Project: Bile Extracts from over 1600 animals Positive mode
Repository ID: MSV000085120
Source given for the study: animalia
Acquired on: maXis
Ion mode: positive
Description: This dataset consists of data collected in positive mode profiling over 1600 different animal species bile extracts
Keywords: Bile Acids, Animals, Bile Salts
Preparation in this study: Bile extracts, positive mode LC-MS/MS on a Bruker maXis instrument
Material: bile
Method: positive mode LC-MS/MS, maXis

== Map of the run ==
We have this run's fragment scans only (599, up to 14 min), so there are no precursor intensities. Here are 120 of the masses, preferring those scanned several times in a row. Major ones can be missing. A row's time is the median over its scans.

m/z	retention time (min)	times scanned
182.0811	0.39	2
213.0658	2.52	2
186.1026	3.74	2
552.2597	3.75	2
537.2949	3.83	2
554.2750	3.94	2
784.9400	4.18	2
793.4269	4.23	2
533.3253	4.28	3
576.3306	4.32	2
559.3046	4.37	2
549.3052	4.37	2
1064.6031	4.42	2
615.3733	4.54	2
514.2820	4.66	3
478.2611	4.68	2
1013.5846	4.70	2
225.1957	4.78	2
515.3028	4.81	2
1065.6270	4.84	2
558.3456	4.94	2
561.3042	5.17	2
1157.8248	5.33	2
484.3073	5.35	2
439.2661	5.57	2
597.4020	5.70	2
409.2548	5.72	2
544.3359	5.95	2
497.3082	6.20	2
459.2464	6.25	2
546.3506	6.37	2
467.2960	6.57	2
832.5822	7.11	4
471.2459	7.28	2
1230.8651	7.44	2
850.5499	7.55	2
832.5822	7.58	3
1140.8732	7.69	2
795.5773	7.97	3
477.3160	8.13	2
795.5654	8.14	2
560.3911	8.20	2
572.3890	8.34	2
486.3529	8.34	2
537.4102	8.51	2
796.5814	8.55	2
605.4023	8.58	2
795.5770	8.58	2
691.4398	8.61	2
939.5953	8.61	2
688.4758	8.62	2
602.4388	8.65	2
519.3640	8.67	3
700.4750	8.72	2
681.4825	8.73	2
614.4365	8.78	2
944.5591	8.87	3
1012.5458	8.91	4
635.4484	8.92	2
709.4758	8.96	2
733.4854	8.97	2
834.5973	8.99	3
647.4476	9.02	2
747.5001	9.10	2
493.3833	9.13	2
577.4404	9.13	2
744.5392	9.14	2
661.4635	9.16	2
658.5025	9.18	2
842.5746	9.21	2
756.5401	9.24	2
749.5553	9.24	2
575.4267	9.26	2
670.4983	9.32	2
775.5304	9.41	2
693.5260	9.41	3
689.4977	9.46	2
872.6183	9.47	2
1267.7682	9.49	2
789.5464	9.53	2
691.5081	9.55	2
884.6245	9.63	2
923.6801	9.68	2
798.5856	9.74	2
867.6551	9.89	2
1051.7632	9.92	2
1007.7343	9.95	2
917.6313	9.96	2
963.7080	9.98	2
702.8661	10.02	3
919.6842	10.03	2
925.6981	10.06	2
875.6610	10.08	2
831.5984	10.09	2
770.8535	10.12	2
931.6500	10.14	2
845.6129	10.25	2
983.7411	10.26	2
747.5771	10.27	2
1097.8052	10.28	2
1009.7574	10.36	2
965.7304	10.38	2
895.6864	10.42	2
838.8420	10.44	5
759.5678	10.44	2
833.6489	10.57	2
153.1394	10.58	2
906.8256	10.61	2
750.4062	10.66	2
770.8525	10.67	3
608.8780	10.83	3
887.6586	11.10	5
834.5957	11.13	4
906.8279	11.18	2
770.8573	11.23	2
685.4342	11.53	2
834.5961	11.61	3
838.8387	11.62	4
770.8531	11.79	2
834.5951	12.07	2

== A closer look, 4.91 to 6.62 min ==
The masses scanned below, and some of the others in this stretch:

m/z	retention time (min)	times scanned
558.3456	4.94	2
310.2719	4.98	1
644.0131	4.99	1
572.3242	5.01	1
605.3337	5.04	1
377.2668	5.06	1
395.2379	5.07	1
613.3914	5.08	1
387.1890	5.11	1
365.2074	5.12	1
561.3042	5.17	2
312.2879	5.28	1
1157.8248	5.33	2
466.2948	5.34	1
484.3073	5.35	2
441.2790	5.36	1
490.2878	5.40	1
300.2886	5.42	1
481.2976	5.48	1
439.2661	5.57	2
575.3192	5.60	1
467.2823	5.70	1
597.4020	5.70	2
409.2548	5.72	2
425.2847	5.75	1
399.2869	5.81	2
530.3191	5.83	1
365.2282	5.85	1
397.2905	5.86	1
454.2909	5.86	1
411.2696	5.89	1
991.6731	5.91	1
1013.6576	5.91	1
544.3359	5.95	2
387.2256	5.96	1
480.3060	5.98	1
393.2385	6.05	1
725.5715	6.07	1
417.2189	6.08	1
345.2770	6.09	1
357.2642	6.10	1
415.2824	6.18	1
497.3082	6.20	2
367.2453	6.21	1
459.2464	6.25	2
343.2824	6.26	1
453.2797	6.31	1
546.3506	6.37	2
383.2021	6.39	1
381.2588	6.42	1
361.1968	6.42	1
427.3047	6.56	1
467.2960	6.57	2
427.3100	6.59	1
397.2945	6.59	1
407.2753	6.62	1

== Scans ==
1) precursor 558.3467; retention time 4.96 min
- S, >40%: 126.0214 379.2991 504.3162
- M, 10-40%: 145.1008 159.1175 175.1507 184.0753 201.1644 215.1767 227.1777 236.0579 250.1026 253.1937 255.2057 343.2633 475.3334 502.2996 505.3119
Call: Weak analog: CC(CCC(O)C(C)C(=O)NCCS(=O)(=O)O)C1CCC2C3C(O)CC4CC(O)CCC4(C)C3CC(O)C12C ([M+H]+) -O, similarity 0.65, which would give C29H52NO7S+. Precursor loses 3 H2O to 504.3162. By mass alone: 159.1175 C12H15+.

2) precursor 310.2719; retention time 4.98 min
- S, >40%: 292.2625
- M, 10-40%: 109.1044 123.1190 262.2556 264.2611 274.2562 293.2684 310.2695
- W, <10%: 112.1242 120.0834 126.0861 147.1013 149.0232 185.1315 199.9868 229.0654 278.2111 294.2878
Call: Ion formula C19H36NO2+; adduct and structure open. A better scan would help confirm this. (p = 0.96).
Fragment ions: 292.2625 = C19H34NO+ loss of H2O

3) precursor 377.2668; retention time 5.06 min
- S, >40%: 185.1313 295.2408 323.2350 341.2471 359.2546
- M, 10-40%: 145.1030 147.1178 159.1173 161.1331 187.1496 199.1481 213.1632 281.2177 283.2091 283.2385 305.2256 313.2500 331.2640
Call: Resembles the [M+H-H2O]+ spectrum of 3-alpha-7-beta-12-keto (CC(CCC(=O)O)C1CCC2C3C(O)CC4CC(O)CCC4(C)C3CC(=O)C12C, m/z 389.2686); the precursor differs by -C. That gives C23H37O4+. Treat the relationship as a lead only.
Fragment ions: 359.2546 = C23H35O3+ loss of H2O; 341.2471 = C23H33O2+ loss of 2 H2O; 331.2640 = C22H35O2+ loss of CH2O2; 323.2350 = C23H31O+ loss of 3 H2O; 313.2500 = C22H33O+ loss of CH2O2 + H2O; 305.2256 = C23H29+; 295.2408 = C22H31+; 213.1632 = C16H21+; 199.1481 = C15H19+; 187.1496 = C14H19+; 185.1313 = C14H17+; 161.1331 = C12H17+; 159.1173 = C12H15+; 147.1178 = C11H15+

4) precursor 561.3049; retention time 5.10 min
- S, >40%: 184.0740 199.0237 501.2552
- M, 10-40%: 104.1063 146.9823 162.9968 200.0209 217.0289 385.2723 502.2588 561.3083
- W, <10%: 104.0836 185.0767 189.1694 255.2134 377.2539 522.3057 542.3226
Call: Precursor loses C6H8O6 to 385.2723. By mass alone: 104.1063 C5H14NO+. Possible markers: 104.1063 (choline).

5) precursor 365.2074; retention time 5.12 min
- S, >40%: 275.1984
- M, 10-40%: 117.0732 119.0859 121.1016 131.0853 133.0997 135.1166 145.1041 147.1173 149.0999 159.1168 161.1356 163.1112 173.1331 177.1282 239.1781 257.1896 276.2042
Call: By mass alone: 159.1168 C12H15+, 147.1173 C11H15+, 135.1166 C10H15+, 121.1016 C9H13+, 119.0859 C9H11+.

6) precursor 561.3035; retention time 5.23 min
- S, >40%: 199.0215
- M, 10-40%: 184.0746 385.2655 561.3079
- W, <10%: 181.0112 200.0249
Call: Likely formula C29H46O9 ([M+Na]+, ion C29H46NaO9+). (p = 0.94).
Structure candidates for C29H46O9 [M+Na]+, most likely first: CC(CC(=O)O)C1CCC2C3CCC4CC(OC5OC(C(=O)O)C(O)C(O)C5O)CCC4(C)C3CCC12C (in silico) 0.14; CC(CC(=O)OC1OC(C(=O)O)C(O)C(O)C1O)C1CCC2C3CCC4CC(O)CCC4(C)C3CCC12C (in silico) 0.04; something else 0.82

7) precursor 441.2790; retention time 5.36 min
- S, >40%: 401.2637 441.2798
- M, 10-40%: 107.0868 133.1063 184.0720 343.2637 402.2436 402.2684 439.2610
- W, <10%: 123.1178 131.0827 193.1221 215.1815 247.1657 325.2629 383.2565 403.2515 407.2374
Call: By mass alone: 123.1178 C9H15+, 107.0868 C8H11+.

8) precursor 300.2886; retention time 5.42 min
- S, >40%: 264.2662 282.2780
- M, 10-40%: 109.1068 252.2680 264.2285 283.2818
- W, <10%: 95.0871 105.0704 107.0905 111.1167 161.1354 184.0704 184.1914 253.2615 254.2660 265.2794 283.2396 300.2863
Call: Likely formula C18H37NO2 ([M+H]+, ion C18H38NO2+). (p = 0.94).
Fragment ions: 300.2863 = C18H38NO2+ precursor; 282.2780 = C18H36NO+ loss of H2O; 264.2662 = C18H34N+ loss of 2 H2O; 252.2680 = C17H34N+ loss of CH4O2; 111.1167 = C8H15+; 105.0704 = C8H9+

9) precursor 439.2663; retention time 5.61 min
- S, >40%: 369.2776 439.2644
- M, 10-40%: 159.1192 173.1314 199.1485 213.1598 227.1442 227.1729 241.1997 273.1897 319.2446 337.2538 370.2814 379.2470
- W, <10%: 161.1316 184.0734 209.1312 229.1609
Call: Precursor loses C2H4O2 to 379.2470.

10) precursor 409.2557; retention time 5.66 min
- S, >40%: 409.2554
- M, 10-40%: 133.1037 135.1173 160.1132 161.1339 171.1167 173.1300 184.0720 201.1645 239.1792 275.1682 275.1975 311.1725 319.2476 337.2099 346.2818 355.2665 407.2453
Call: By mass alone: 171.1167 C13H15+, 135.1173 C10H15+.

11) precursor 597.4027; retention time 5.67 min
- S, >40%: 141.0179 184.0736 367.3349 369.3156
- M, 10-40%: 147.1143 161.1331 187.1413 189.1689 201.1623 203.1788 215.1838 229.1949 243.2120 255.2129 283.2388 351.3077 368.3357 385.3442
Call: By mass alone: 161.1331 C12H17+.

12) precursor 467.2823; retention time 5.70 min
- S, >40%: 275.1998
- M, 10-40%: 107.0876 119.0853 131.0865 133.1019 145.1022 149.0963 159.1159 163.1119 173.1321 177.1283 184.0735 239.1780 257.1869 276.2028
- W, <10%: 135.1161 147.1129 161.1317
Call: By mass alone: 133.1019 C10H13+, 119.0853 C9H11+.

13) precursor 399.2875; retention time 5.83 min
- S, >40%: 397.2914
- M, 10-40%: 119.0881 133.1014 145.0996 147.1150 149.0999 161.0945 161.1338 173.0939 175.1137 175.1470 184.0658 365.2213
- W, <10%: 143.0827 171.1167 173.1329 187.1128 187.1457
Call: Ion formula probably C26H39O3+. Another ion of the same compound would help confirm this. Some main peaks are unassigned, so the spectrum may be mixed.

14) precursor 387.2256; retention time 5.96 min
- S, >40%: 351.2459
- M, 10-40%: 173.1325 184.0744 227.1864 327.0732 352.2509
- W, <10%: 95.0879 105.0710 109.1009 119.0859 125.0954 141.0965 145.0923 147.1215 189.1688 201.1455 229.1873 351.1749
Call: By mass alone: 173.1325 C13H17+, 119.0859 C9H11+.

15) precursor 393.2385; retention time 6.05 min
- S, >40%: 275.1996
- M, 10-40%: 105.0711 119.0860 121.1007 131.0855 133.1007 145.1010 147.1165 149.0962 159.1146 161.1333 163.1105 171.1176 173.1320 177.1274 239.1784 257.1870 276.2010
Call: Ion formula probably C24H34NaO3+. Another ion of the same compound would help confirm this. (p = 0.84).
Fragment ions: 177.1274 = C12H17O+; 173.1320 = C13H17+; 171.1176 = C13H15+; 161.1333 = C12H17+; 149.0962 = C10H13O+; 147.1165 = C11H15+; 145.1010 = C11H13+; 133.1007 = C10H13+; 131.0855 = C10H11+; 121.1007 = C9H13+; 119.0860 = C9H11+; 105.0711 = C8H9+

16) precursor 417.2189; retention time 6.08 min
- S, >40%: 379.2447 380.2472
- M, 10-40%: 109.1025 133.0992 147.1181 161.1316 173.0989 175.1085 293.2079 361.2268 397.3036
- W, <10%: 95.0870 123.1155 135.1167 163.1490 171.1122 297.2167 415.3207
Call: By mass alone: 163.1490 C12H19+, 135.1167 C10H15+, 109.1025 C8H13+.

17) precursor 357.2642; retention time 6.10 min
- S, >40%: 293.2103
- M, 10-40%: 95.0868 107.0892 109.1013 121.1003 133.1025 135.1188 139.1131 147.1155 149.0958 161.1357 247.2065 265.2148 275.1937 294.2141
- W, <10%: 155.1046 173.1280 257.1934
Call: Likely formula C20H36O5 ([M+H]+, ion C20H37O5+). (p = 0.86).
Fragment ions: 293.2103 = C18H29O3+; 265.2148 = C17H29O2+ loss of C3H8O3; 247.2065 = C17H27O+; 149.0958 = C10H13O+; 147.1155 = C11H15+; 133.1025 = C10H13+; 121.1003 = C9H13+; 109.1013 = C8H13+; 95.0868 = C7H11+
Structure candidates for C20H36O5 [M+H]+, most likely first: dimethyl 9-oxooctadecanedioate, COC(=O)CCCCCCCCC(=O)CCCCCCCC(=O)OC 0.09; CCOC(=O)CCCCCCCC(=O)CCCCCCCCC(=O)O (in silico) 0.06; something else 0.85

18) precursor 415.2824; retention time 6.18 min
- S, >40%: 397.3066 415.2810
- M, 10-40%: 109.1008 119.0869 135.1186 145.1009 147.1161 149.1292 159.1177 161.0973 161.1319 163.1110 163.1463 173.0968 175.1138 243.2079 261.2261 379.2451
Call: Ion formula probably C26H39O4+. Another ion of the same compound would help confirm this. (p = 0.87).
Fragment ions: 415.2810 = C26H39O4+ precursor; 173.0968 = C12H13O+; 163.1463 = C12H19+; 163.1110 = C11H15O+; 161.1319 = C12H17+; 161.0973 = C11H13O+; 159.1177 = C12H15+; 147.1161 = C11H15+; 145.1009 = C11H13+; 119.0869 = C9H11+; 109.1008 = C8H13+

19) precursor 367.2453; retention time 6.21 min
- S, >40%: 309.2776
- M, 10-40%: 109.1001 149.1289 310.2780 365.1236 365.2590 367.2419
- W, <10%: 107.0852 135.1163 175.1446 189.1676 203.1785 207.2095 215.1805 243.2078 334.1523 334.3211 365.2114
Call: Ion formula probably C21H35O5+. Another ion of the same compound would help confirm this. Some main peaks are unassigned, so the spectrum may be mixed.

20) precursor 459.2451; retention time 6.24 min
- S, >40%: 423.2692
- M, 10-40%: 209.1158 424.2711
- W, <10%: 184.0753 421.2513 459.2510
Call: Ion formula probably C23H40O7P+. A better scan would help confirm this. Some main peaks are unassigned, so the spectrum may be mixed.

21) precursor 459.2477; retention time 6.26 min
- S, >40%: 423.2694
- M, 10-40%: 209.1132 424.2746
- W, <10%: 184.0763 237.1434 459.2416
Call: Ion formula probably C23H40O7P+. A better scan would help confirm this. Some main peaks are unassigned, so the spectrum may be mixed.

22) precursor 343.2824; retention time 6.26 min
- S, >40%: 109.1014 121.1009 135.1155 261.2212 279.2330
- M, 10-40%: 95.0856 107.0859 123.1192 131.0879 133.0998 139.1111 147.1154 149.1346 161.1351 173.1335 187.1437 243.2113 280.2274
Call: Ion formula C20H39O4+; adduct and structure open. (p = 0.90).
Fragment ions: 279.2330 = C18H31O2+; 261.2212 = C18H29O+; 243.2113 = C18H27+; 173.1335 = C13H17+; 147.1154 = C11H15+; 139.1111 = C9H15O+; 135.1155 = C10H15+; 133.0998 = C10H13+; 121.1009 = C9H13+; 109.1014 = C8H13+; 107.0859 = C8H11+; 95.0856 = C7H11+

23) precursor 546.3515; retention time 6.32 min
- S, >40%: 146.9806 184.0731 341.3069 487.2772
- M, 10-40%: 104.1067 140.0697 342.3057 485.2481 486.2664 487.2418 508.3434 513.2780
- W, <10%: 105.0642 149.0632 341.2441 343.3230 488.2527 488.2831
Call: Likely the lipid LPC 18:0 (C26H54NO7P, [M+Na]+). (p = 0.72).
Fragment ions: 508.3434 = C25H51NO7P+ loss of CH3Na; 487.2772 = C23H45NaO7P+ loss of C3H9N; 146.9806 = C2H5NaO4P+; 140.0697 = C7H10NO2+; 104.1067 = C5H14NO+

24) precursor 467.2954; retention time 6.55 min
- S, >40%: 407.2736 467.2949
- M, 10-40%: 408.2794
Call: Ion formula probably C27H45O4S+. What was isolated is the M+2 isotope of that ion.

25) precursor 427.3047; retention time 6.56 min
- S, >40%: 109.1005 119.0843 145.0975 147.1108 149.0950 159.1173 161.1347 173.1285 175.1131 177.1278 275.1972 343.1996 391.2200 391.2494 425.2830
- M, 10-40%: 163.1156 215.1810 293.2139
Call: By mass alone: 159.1173 C12H15+.

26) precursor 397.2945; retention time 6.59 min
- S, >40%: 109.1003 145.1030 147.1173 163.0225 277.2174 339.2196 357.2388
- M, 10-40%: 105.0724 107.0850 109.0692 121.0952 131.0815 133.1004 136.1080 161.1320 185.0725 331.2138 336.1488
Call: Ion formula probably C23H41O5+. Some main peaks are unassigned, so the spectrum may be mixed.

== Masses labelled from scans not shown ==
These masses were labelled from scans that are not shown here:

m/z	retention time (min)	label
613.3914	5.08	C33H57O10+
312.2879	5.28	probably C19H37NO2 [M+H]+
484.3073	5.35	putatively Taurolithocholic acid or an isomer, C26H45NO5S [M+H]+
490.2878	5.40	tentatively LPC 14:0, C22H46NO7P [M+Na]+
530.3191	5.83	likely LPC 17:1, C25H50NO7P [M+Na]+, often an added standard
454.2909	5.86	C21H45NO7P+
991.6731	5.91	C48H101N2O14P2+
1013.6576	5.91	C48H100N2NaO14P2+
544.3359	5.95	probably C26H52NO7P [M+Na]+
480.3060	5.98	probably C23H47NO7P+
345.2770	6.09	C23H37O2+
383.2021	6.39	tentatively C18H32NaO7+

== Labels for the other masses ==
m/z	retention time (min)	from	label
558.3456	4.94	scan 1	unknown
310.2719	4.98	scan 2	probably C19H36NO2+
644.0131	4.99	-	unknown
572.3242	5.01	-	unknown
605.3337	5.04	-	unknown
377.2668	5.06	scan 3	C23H37O4+
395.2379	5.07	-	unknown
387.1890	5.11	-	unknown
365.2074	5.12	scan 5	unknown
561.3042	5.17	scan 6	probably C29H46O9 [M+Na]+
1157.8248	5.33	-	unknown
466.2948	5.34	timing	probably [M+H-H2O]+ of the molecule that gives 484.3073 (putatively Taurolithocholic acid or an isomer)
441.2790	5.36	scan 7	unknown
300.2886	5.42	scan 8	probably C18H37NO2 [M+H]+
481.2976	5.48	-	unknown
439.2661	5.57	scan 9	unknown
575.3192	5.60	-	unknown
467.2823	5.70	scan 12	unknown
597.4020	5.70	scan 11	unknown
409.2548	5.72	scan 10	unknown
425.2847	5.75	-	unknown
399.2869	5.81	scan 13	tentatively C26H39O3+ (the spectrum may be mixed)
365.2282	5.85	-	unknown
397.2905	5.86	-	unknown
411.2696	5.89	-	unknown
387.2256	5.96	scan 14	unknown
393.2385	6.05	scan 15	tentatively C24H34NaO3+
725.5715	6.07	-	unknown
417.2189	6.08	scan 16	unknown
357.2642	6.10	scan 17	probably C20H36O5 [M+H]+
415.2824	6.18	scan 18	tentatively C26H39O4+
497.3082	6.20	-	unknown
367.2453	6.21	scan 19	tentatively C21H35O5+ (the spectrum may be mixed)
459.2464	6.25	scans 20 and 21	tentatively C23H40O7P+ (the spectrum may be mixed)
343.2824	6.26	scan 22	C20H39O4+
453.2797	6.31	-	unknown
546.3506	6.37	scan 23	likely LPC 18:0, C26H54NO7P [M+Na]+
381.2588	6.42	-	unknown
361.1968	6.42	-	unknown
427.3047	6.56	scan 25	unknown
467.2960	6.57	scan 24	perhaps an isotope peak of C27H45O4S+
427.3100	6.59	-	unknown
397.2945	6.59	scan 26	tentatively C23H41O5+ (the spectrum may be mixed)
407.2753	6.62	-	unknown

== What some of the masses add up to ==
- At 5.35 min, 2 masses probably come from one molecule, putatively Taurolithocholic acid or an isomer (C26H45NO5S): 484.3073 [M+H]+ and 466.2948 [M+H-H2O]+.